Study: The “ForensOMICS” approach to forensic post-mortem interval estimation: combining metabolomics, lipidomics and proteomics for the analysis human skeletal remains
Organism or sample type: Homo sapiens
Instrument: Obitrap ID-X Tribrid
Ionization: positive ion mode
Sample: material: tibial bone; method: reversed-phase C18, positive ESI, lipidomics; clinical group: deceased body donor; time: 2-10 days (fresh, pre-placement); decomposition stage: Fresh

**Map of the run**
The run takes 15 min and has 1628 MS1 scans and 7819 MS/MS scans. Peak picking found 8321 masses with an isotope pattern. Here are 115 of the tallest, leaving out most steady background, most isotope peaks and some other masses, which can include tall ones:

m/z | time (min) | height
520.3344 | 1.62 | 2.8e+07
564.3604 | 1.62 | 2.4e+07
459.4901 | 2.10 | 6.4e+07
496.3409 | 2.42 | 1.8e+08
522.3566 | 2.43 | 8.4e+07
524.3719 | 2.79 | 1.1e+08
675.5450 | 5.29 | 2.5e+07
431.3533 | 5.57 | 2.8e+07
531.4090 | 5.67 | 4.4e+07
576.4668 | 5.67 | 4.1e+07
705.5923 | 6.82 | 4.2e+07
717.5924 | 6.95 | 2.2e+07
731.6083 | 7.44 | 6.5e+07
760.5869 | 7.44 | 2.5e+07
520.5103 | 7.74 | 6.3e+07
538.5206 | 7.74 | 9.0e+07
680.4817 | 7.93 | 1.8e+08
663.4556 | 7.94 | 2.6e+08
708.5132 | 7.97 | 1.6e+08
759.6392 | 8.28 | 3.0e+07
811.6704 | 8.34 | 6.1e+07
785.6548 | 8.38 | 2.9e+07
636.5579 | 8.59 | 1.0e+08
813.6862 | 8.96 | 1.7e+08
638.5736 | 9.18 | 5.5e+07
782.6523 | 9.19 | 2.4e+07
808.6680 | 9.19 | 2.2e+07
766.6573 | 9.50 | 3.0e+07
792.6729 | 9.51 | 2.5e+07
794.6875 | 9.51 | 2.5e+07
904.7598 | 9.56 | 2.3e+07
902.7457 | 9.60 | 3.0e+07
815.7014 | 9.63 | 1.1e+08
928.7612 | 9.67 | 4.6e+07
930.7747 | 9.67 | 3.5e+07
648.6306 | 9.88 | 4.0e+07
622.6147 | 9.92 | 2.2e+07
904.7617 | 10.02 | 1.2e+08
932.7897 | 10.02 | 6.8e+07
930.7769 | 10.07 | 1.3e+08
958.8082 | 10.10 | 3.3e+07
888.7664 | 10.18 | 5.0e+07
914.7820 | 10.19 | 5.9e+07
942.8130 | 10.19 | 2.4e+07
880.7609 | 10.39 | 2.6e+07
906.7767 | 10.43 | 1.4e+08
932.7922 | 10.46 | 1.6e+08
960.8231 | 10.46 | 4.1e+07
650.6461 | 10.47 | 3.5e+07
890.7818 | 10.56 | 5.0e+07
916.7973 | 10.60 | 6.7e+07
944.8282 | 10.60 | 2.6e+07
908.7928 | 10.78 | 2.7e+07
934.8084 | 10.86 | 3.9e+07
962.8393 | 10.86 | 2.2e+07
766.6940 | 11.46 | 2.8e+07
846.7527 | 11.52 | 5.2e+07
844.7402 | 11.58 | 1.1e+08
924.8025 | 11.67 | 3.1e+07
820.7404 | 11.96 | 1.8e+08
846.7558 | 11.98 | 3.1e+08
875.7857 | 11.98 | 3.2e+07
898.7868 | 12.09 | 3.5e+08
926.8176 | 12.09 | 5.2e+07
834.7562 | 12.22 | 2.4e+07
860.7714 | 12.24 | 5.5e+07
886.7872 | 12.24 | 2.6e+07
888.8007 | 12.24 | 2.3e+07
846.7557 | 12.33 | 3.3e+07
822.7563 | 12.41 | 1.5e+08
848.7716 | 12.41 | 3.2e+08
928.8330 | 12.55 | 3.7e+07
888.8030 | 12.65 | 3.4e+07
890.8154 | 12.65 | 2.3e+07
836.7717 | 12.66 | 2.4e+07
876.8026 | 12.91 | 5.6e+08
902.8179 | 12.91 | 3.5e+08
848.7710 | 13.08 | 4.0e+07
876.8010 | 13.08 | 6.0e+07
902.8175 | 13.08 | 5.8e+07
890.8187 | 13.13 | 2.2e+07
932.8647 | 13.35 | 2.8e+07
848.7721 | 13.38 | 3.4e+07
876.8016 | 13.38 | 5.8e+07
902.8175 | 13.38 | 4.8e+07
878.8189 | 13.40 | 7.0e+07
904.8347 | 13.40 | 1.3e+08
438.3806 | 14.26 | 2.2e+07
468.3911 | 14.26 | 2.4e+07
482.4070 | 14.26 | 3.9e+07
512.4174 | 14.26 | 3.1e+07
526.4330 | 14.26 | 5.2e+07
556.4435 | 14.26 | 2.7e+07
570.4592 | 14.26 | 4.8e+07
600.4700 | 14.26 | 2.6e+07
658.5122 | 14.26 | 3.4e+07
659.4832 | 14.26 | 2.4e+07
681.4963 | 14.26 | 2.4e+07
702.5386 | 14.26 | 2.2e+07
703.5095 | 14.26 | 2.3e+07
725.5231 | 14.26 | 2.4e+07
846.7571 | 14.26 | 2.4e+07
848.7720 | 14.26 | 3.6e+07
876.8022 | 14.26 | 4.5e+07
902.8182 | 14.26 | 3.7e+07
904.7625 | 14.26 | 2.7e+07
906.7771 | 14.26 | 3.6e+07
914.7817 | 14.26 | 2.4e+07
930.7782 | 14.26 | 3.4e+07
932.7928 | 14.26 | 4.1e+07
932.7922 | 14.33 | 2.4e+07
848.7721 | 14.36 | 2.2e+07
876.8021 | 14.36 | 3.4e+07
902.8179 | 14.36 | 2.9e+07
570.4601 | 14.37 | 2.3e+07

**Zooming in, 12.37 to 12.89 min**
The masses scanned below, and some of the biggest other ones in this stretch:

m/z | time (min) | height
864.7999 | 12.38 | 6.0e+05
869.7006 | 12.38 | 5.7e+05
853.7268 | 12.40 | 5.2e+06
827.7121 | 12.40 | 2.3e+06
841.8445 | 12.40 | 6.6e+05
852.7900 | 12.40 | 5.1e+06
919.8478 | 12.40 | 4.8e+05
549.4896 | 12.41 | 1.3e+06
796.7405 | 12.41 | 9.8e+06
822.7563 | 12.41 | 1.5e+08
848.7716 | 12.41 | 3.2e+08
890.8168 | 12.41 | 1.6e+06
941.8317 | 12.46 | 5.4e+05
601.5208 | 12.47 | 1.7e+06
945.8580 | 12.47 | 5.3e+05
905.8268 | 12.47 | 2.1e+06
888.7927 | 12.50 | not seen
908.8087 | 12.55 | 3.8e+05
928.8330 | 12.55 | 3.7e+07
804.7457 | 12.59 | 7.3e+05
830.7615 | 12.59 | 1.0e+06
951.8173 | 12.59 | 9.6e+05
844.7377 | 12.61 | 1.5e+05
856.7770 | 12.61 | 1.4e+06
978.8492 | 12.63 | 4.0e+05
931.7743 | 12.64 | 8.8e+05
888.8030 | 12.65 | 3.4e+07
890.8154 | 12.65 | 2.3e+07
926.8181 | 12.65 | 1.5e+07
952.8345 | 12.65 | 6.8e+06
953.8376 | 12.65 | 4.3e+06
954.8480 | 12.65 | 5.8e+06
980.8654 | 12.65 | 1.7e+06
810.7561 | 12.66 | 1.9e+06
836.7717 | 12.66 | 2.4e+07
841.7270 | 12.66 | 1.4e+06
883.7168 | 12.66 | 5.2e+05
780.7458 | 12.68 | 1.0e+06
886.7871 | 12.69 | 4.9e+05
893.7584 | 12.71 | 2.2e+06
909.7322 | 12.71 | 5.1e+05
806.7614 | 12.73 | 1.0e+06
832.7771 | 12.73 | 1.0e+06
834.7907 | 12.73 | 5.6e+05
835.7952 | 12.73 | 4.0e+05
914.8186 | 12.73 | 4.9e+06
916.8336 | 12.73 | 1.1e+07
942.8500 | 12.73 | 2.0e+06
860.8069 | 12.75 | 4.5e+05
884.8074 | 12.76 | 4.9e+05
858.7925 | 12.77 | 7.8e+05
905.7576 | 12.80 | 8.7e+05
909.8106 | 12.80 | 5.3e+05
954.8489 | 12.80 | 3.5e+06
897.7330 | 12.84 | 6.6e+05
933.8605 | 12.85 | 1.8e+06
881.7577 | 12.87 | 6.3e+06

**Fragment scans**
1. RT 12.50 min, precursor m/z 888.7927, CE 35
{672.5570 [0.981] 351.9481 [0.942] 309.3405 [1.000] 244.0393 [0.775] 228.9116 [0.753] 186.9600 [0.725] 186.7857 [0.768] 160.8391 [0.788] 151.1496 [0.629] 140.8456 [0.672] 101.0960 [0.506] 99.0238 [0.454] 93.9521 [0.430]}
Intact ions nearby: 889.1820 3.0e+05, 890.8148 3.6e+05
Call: Ion formula probably C56H104NO6+. The selected precursor is its M+2 isotope peak.

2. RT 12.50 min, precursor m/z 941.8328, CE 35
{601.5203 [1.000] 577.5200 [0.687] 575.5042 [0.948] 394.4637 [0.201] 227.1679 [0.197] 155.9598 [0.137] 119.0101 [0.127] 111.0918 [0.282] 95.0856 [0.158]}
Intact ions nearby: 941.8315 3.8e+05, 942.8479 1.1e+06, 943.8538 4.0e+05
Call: Ion formula probably C59H109N2O6+. This ion alone may not settle the call. (p = 0.89).
Assigned peaks:
- 601.5203 C39H69O4+
- 577.5200 C37H69O4+
- 575.5042 C37H67O4+
- 227.1679 C16H21N+•
- 111.0918 C6H11N2+
- 95.0856 C7H11+

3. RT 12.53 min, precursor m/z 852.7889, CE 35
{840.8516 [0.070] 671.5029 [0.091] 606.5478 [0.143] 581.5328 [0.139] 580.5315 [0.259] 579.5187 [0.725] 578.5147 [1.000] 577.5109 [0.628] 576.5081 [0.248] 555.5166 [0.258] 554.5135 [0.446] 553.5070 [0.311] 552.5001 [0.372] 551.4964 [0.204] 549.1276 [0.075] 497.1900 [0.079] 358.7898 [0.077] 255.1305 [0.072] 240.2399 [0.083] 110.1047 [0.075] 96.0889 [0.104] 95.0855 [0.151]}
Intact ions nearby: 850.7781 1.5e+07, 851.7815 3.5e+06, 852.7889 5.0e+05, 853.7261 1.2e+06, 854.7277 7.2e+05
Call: By mass alone: 95.0855 C7H11+.

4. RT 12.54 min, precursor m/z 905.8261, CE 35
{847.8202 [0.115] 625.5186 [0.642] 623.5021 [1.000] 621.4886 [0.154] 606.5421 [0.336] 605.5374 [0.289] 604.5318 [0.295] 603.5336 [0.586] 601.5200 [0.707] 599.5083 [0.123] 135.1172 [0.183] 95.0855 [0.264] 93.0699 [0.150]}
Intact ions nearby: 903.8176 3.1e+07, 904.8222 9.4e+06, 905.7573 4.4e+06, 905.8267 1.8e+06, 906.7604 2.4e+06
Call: The ion is C56H109N2O6+. This ion alone may not settle the call. (p = 0.94).
Assigned peaks:
- 847.8202 C54H107N2O4+ (C2H2O2 lost)
- 623.5021 C36H67N2O6+
- 605.5374 C38H71NO4+•
- 604.5318 C38H70NO4+
- 603.5336 C39H71O4+
- 135.1172 C10H15+
- 95.0855 C7H11+
- 93.0699 C7H9+

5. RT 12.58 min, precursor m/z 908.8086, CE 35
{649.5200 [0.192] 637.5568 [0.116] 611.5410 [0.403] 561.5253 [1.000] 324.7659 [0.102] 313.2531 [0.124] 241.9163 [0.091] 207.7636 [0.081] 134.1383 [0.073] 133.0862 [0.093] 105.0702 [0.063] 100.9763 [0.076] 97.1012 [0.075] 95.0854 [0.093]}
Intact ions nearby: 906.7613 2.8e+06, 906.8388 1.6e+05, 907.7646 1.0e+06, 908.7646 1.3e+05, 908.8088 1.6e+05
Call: Likely formula C59H102O5 ([M+NH4]+, ion C59H106NO5+). (p = 0.94). Class: Glycerolipids.
Assigned peaks:
- 637.5568 C43H73O3+
- 611.5410 C41H71O3+
- 561.5253 C37H69O3+
- 313.2531 C22H33O+
- 105.0702 C8H9+
- 97.1012 C7H13+
- 95.0854 C7H11+

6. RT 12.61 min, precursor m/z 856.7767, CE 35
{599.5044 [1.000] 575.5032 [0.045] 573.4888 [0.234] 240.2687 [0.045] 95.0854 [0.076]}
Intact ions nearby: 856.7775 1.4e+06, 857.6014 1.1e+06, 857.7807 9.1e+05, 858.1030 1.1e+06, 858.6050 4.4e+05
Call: Likely formula C55H98O5 ([M+NH4]+, ion C55H102NO5+). (p = 0.95). Class: Glycerolipids.
Assigned peaks:
- 599.5044 C39H67O4+
- 575.5032 C37H67O4+
- 573.4888 C37H65O4+
- 240.2687 C16H34N+
- 95.0854 C7H11+

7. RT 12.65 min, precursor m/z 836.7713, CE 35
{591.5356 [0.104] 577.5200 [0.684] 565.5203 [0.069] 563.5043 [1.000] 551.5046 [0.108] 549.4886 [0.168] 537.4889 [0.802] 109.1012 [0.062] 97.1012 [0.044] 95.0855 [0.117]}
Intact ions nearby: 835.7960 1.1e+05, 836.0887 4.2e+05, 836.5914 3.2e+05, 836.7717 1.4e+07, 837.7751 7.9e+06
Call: Lipid: TG 49:1 (C52H98O6, [M+NH4]+).
Assigned peaks:
- 591.5356 C38H71O4+
- 577.5200 C37H69O4+
- 565.5203 C36H69O4+
- 563.5043 C36H67O4+
- 551.5046 C35H67O4+
- 549.4886 C35H65O4+
- 537.4889 C34H65O4+
- 109.1012 C8H13+
- 97.1012 C7H13+
- 95.0855 C7H11+

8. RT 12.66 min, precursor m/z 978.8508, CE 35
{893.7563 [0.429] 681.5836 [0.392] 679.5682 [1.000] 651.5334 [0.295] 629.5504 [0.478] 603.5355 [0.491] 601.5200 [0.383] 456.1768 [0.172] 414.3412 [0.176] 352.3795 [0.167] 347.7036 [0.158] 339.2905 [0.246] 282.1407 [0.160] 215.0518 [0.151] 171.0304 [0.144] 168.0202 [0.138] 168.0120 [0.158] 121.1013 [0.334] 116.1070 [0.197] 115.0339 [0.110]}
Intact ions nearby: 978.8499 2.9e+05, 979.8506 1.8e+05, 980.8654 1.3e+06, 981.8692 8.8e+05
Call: The ion is C63H112NO6+. (p = 1.00). Class: Glycerolipids.
Assigned peaks:
- 893.7563 C58H101O6+ (C5H11N lost)
- 681.5836 C45H77O4+
- 679.5682 C45H75O4+
- 651.5334 C43H71O4+
- 629.5504 C41H73O4+
- 603.5355 C39H71O4+
- 601.5200 C39H69O4+
- 339.2905 C21H39O3+
- 282.1407 C22H18+•
- 121.1013 C9H13+

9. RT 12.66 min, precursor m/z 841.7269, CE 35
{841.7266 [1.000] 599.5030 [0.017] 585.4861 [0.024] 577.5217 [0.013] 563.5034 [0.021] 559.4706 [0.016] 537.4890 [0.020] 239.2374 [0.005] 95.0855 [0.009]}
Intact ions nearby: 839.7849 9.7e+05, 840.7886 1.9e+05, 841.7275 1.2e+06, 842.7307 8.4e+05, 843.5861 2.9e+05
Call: Elutes with scan 7, and together they fit one molecule, C52H98O6, as [M+NH4]+ there and [M+Na]+ here. That would make the ion C52H98NaO6+.
Assigned peaks:
- 841.7266 precursor
- 599.5030 C37H68NaO4+
- 585.4861 C36H66NaO4+
- 577.5217 C37H69O4+
- 537.4890 C34H65O4+
- 239.2374 C16H31O+
- 95.0855 C7H11+

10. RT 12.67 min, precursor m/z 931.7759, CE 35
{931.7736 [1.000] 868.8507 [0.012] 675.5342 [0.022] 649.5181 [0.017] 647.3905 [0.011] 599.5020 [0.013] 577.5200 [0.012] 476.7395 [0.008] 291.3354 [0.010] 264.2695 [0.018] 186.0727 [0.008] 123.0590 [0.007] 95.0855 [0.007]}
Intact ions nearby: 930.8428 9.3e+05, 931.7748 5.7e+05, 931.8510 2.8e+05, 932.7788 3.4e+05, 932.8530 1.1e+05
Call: The ion is C59H104NaO6+. This scan alone may not settle the call.

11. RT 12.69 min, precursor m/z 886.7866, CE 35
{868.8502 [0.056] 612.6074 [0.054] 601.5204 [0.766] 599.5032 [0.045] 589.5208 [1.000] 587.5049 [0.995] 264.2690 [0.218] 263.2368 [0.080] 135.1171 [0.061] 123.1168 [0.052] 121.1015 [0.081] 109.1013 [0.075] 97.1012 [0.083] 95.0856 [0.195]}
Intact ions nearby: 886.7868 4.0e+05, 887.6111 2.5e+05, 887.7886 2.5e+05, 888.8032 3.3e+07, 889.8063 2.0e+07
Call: The ion is C56H104NO6+. (p = 1.00). Class: Glycerolipids.
Assigned peaks:
- 612.6074 C42H78NO+
- 601.5204 C39H69O4+
- 599.5032 C39H67O4+
- 589.5208 C38H69O4+
- 587.5049 C38H67O4+
- 264.2690 C18H34N+
- 263.2368 C18H31O+
- 135.1171 C10H15+
- 123.1168 C9H15+
- 121.1015 C9H13+
- 109.1013 C8H13+
- 97.1012 C7H13+
- 95.0856 C7H11+

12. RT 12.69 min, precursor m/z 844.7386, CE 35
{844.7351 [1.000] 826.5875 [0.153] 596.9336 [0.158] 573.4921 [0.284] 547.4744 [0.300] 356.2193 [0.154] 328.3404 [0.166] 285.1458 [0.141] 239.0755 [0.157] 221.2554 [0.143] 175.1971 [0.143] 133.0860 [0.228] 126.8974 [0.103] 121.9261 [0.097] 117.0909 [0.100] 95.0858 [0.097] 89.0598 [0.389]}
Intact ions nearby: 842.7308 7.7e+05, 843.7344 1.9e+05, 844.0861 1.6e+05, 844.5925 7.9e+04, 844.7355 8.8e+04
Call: The ion is C51H99NNaO6+. This ion alone may not settle the call. (p = 0.98).
Assigned peaks:
- 844.7351 precursor
- 547.4744 C35H63O4+
- 117.0909 C6H13O2+
- 95.0858 C7H11+

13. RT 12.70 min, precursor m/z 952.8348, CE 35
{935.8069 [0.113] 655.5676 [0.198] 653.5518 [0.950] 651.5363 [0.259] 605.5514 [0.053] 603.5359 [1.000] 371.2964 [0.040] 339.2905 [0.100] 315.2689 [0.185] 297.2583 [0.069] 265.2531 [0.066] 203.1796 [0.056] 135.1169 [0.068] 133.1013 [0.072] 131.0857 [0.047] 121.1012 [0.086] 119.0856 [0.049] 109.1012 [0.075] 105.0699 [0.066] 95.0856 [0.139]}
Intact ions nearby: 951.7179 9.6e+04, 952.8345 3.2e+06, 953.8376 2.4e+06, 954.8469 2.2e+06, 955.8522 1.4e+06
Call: triacylglycerol; TG 58:6; C61H106O6; [M+NH4]+.
Assigned peaks:
- 935.8069 C61H107O6+ (NH3 lost)
- 655.5676 C43H75O4+
- 653.5518 C43H73O4+
- 651.5363 C43H71O4+
- 605.5514 C39H73O4+
- 603.5359 C39H71O4+
- 339.2905 C21H39O3+
- 315.2689 C22H35O+
- 297.2583 C22H33+
- 265.2531 C18H33O+
- 203.1796 C15H23+
- 135.1169 C10H15+
- 131.0857 C10H11+
- 121.1012 C9H13+
- 119.0856 C9H11+
- 109.1012 C8H13+
- 105.0699 C8H9+
- 95.0856 C7H11+

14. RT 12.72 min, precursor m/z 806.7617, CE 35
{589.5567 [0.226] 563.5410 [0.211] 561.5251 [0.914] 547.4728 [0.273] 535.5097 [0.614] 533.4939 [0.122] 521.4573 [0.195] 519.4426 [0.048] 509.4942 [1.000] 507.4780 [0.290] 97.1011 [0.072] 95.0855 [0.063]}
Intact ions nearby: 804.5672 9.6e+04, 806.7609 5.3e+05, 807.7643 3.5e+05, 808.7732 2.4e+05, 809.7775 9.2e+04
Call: Likely formula C51H96O5 ([M+NH4]+, ion C51H100NO5+). (p = 0.95). Class: Glycerolipids.
Assigned peaks:
- 589.5567 C39H73O3+
- 563.5410 C37H71O3+
- 561.5251 C37H69O3+
- 535.5097 C35H67O3+
- 533.4939 C35H65O3+
- 521.4573 C33H61O4+
- 509.4942 C33H65O3+
- 507.4780 C33H63O3+
- 97.1011 C7H13+
- 95.0855 C7H11+

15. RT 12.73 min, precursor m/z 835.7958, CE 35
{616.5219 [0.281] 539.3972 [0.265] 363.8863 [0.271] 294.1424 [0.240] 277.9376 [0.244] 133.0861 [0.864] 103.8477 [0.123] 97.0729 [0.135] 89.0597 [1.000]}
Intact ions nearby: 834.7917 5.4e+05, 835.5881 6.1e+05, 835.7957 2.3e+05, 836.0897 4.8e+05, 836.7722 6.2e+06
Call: Ion formula probably C53H104NO5+. The spectrum may be mixed.

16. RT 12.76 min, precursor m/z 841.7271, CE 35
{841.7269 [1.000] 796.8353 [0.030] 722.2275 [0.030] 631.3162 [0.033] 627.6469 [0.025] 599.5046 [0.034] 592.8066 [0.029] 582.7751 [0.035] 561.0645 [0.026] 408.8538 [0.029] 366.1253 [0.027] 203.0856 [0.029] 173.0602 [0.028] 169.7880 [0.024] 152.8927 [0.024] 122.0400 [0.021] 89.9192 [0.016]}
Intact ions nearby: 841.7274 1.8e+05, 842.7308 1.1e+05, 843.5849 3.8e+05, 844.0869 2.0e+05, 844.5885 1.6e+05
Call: Elutes with scan 7, and together they fit one molecule, C52H98O6, as [M+NH4]+ there and [M+Na]+ here. That would make the ion C52H98NaO6+.

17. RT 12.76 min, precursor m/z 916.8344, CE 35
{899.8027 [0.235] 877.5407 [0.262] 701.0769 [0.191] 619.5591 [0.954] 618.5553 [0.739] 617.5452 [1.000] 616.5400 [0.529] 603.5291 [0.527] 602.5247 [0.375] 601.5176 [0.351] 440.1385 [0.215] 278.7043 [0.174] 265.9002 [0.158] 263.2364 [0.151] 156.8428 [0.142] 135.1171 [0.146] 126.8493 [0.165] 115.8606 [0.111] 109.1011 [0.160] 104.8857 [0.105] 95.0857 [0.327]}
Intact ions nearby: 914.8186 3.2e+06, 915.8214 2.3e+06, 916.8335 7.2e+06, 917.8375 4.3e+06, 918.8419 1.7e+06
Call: The ion is C58H110NO6+.

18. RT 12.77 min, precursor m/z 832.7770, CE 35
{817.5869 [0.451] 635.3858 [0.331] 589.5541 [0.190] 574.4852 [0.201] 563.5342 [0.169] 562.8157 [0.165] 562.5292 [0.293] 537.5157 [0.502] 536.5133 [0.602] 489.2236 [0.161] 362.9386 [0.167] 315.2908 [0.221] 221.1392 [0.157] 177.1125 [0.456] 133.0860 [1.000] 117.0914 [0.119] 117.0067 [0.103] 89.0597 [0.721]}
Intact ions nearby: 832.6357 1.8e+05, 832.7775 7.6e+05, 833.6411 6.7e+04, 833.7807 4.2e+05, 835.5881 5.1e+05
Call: The ion is C53H102NO5+. This scan alone may not settle the call.

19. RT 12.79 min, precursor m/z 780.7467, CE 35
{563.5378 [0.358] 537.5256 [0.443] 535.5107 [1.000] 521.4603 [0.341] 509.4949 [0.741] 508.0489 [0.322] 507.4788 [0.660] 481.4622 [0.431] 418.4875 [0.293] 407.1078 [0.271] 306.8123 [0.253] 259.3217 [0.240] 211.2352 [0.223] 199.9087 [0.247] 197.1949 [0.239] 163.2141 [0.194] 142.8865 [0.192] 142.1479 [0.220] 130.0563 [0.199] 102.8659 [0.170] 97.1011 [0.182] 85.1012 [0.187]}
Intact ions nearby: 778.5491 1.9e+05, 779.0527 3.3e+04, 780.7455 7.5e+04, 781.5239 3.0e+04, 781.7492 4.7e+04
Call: Ion formula probably C49H98NO5+.
Assigned peaks:
- 563.5378 C37H71O3+
- 537.5256 C35H69O3+
- 535.5107 C35H67O3+
- 509.4949 C33H65O3+
- 507.4788 C33H63O3+
- 481.4622 C31H61O3+
- 97.1011 C7H13+
- 85.1012 C6H13+

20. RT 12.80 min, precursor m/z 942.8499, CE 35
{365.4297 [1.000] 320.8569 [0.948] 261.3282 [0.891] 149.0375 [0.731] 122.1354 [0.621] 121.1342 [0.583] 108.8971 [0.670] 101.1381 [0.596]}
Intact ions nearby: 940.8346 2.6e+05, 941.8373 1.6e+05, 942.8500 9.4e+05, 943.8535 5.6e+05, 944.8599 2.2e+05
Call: Ion formula probably C60H112NO6+. Much of the strong signal is not assigned to this ion.

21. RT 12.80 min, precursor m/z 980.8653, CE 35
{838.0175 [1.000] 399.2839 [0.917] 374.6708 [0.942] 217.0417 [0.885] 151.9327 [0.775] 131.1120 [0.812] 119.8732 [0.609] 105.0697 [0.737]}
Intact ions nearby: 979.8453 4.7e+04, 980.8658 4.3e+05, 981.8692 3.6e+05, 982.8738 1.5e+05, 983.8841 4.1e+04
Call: Ion formula probably C63H114NO6+. Much of the strong signal is not assigned to this ion.

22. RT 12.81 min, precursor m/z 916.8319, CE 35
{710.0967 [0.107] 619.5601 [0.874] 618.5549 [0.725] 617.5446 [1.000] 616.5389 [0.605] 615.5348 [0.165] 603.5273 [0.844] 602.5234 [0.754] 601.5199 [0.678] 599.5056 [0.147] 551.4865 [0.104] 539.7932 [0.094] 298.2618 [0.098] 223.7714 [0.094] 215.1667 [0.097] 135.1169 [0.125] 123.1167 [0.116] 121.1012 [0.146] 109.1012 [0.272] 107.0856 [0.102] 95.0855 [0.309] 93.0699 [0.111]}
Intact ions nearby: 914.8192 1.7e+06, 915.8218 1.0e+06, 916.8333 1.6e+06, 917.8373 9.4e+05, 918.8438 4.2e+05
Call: The ion is C58H110NO6+.

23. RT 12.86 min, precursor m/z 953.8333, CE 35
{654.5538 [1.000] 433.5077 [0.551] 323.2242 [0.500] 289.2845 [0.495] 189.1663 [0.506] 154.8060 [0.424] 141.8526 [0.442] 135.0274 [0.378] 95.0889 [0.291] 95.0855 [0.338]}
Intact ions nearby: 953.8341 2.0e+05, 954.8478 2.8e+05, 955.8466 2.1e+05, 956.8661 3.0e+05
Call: Ion formula probably C61H110NO6+. The selected precursor is its M+1 isotope peak.

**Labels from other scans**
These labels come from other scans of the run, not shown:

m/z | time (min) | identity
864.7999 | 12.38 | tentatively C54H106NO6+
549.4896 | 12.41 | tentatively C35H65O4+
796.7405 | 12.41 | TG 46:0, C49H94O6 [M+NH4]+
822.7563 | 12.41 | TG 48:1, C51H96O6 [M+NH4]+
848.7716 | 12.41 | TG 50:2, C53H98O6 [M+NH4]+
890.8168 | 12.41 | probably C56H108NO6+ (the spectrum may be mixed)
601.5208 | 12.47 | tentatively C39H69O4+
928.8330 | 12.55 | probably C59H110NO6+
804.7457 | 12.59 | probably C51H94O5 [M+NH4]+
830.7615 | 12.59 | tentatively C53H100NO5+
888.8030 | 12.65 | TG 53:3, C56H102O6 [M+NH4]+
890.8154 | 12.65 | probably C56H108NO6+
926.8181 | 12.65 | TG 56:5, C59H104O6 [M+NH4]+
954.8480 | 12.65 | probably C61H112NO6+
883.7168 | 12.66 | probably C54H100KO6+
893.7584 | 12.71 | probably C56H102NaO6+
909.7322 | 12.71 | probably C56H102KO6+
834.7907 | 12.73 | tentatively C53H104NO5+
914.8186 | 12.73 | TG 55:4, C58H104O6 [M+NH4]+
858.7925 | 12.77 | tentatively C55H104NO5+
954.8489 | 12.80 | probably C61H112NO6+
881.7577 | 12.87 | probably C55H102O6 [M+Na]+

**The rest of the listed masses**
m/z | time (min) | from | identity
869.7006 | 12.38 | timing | probably [M+K]+ of the molecule that gives 848.7716 (TG 50:2)
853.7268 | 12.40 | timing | probably [M+Na]+ of the molecule that gives 848.7716 (TG 50:2)
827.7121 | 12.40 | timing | probably [M+Na]+ of the molecule that gives 822.7563 (TG 48:1)
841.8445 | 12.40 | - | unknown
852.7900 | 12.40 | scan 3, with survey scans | probably an isotope peak of 848.7716
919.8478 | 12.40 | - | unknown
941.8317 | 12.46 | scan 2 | tentatively C59H109N2O6+
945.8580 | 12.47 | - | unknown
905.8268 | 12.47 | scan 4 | probably C56H109N2O6+
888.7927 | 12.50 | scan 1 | perhaps an isotope peak of C56H104NO6+ (not in the survey scan, so doubtful)
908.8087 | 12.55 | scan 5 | probably C59H102O5 [M+NH4]+
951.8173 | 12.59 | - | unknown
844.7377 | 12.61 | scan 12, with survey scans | probably an isotope peak of 841.7270, and not the ion that its scan alone suggests
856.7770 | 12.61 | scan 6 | probably C55H98O5 [M+NH4]+
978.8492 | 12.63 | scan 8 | C63H112NO6+
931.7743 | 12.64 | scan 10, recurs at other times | probably C59H104NaO6+ (perhaps background, or a peak's tail)
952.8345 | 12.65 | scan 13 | TG 58:6, C61H106O6 [M+NH4]+
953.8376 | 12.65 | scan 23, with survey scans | probably an isotope peak of 952.8345
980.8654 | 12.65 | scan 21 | tentatively C63H114NO6+ (the spectrum may be mixed)
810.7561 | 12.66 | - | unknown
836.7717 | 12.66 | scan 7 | TG 49:1, C52H98O6 [M+NH4]+
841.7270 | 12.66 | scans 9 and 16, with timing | probably [M+Na]+ of the molecule that gives 836.7717 (TG 49:1)
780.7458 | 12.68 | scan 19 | tentatively C49H98NO5+
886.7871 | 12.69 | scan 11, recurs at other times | C56H104NO6+ (perhaps background, or a peak's tail)
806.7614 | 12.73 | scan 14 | probably C51H96O5 [M+NH4]+
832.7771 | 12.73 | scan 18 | probably C53H102NO5+
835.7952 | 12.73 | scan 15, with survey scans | probably an isotope peak of 834.7907
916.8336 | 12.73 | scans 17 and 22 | probably C58H110NO6+
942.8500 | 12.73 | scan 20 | tentatively C60H112NO6+ (the spectrum may be mixed)
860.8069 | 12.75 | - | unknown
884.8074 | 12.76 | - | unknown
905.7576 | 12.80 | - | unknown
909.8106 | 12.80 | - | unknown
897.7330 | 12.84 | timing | probably [M+K]+ of the molecule that gives 881.7577 (C55H102O6)
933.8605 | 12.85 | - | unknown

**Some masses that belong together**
- At 12.41 min, 3 masses probably come from one molecule, TG 50:2 (C53H98O6): 848.7716 [M+NH4]+, 853.7268 [M+Na]+ and 869.7006 [M+K]+.
- At 12.41 min, 2 masses probably come from one molecule, TG 48:1 (C51H96O6): 822.7563 [M+NH4]+ and 827.7121 [M+Na]+.
- At 12.66 min, 2 masses probably come from one molecule, TG 49:1 (C52H98O6): 836.7717 [M+NH4]+ and 841.7270 [M+Na]+.
- At 12.87 min, 2 masses probably come from one molecule, C55H102O6: 881.7577 [M+Na]+ and 897.7330 [M+K]+.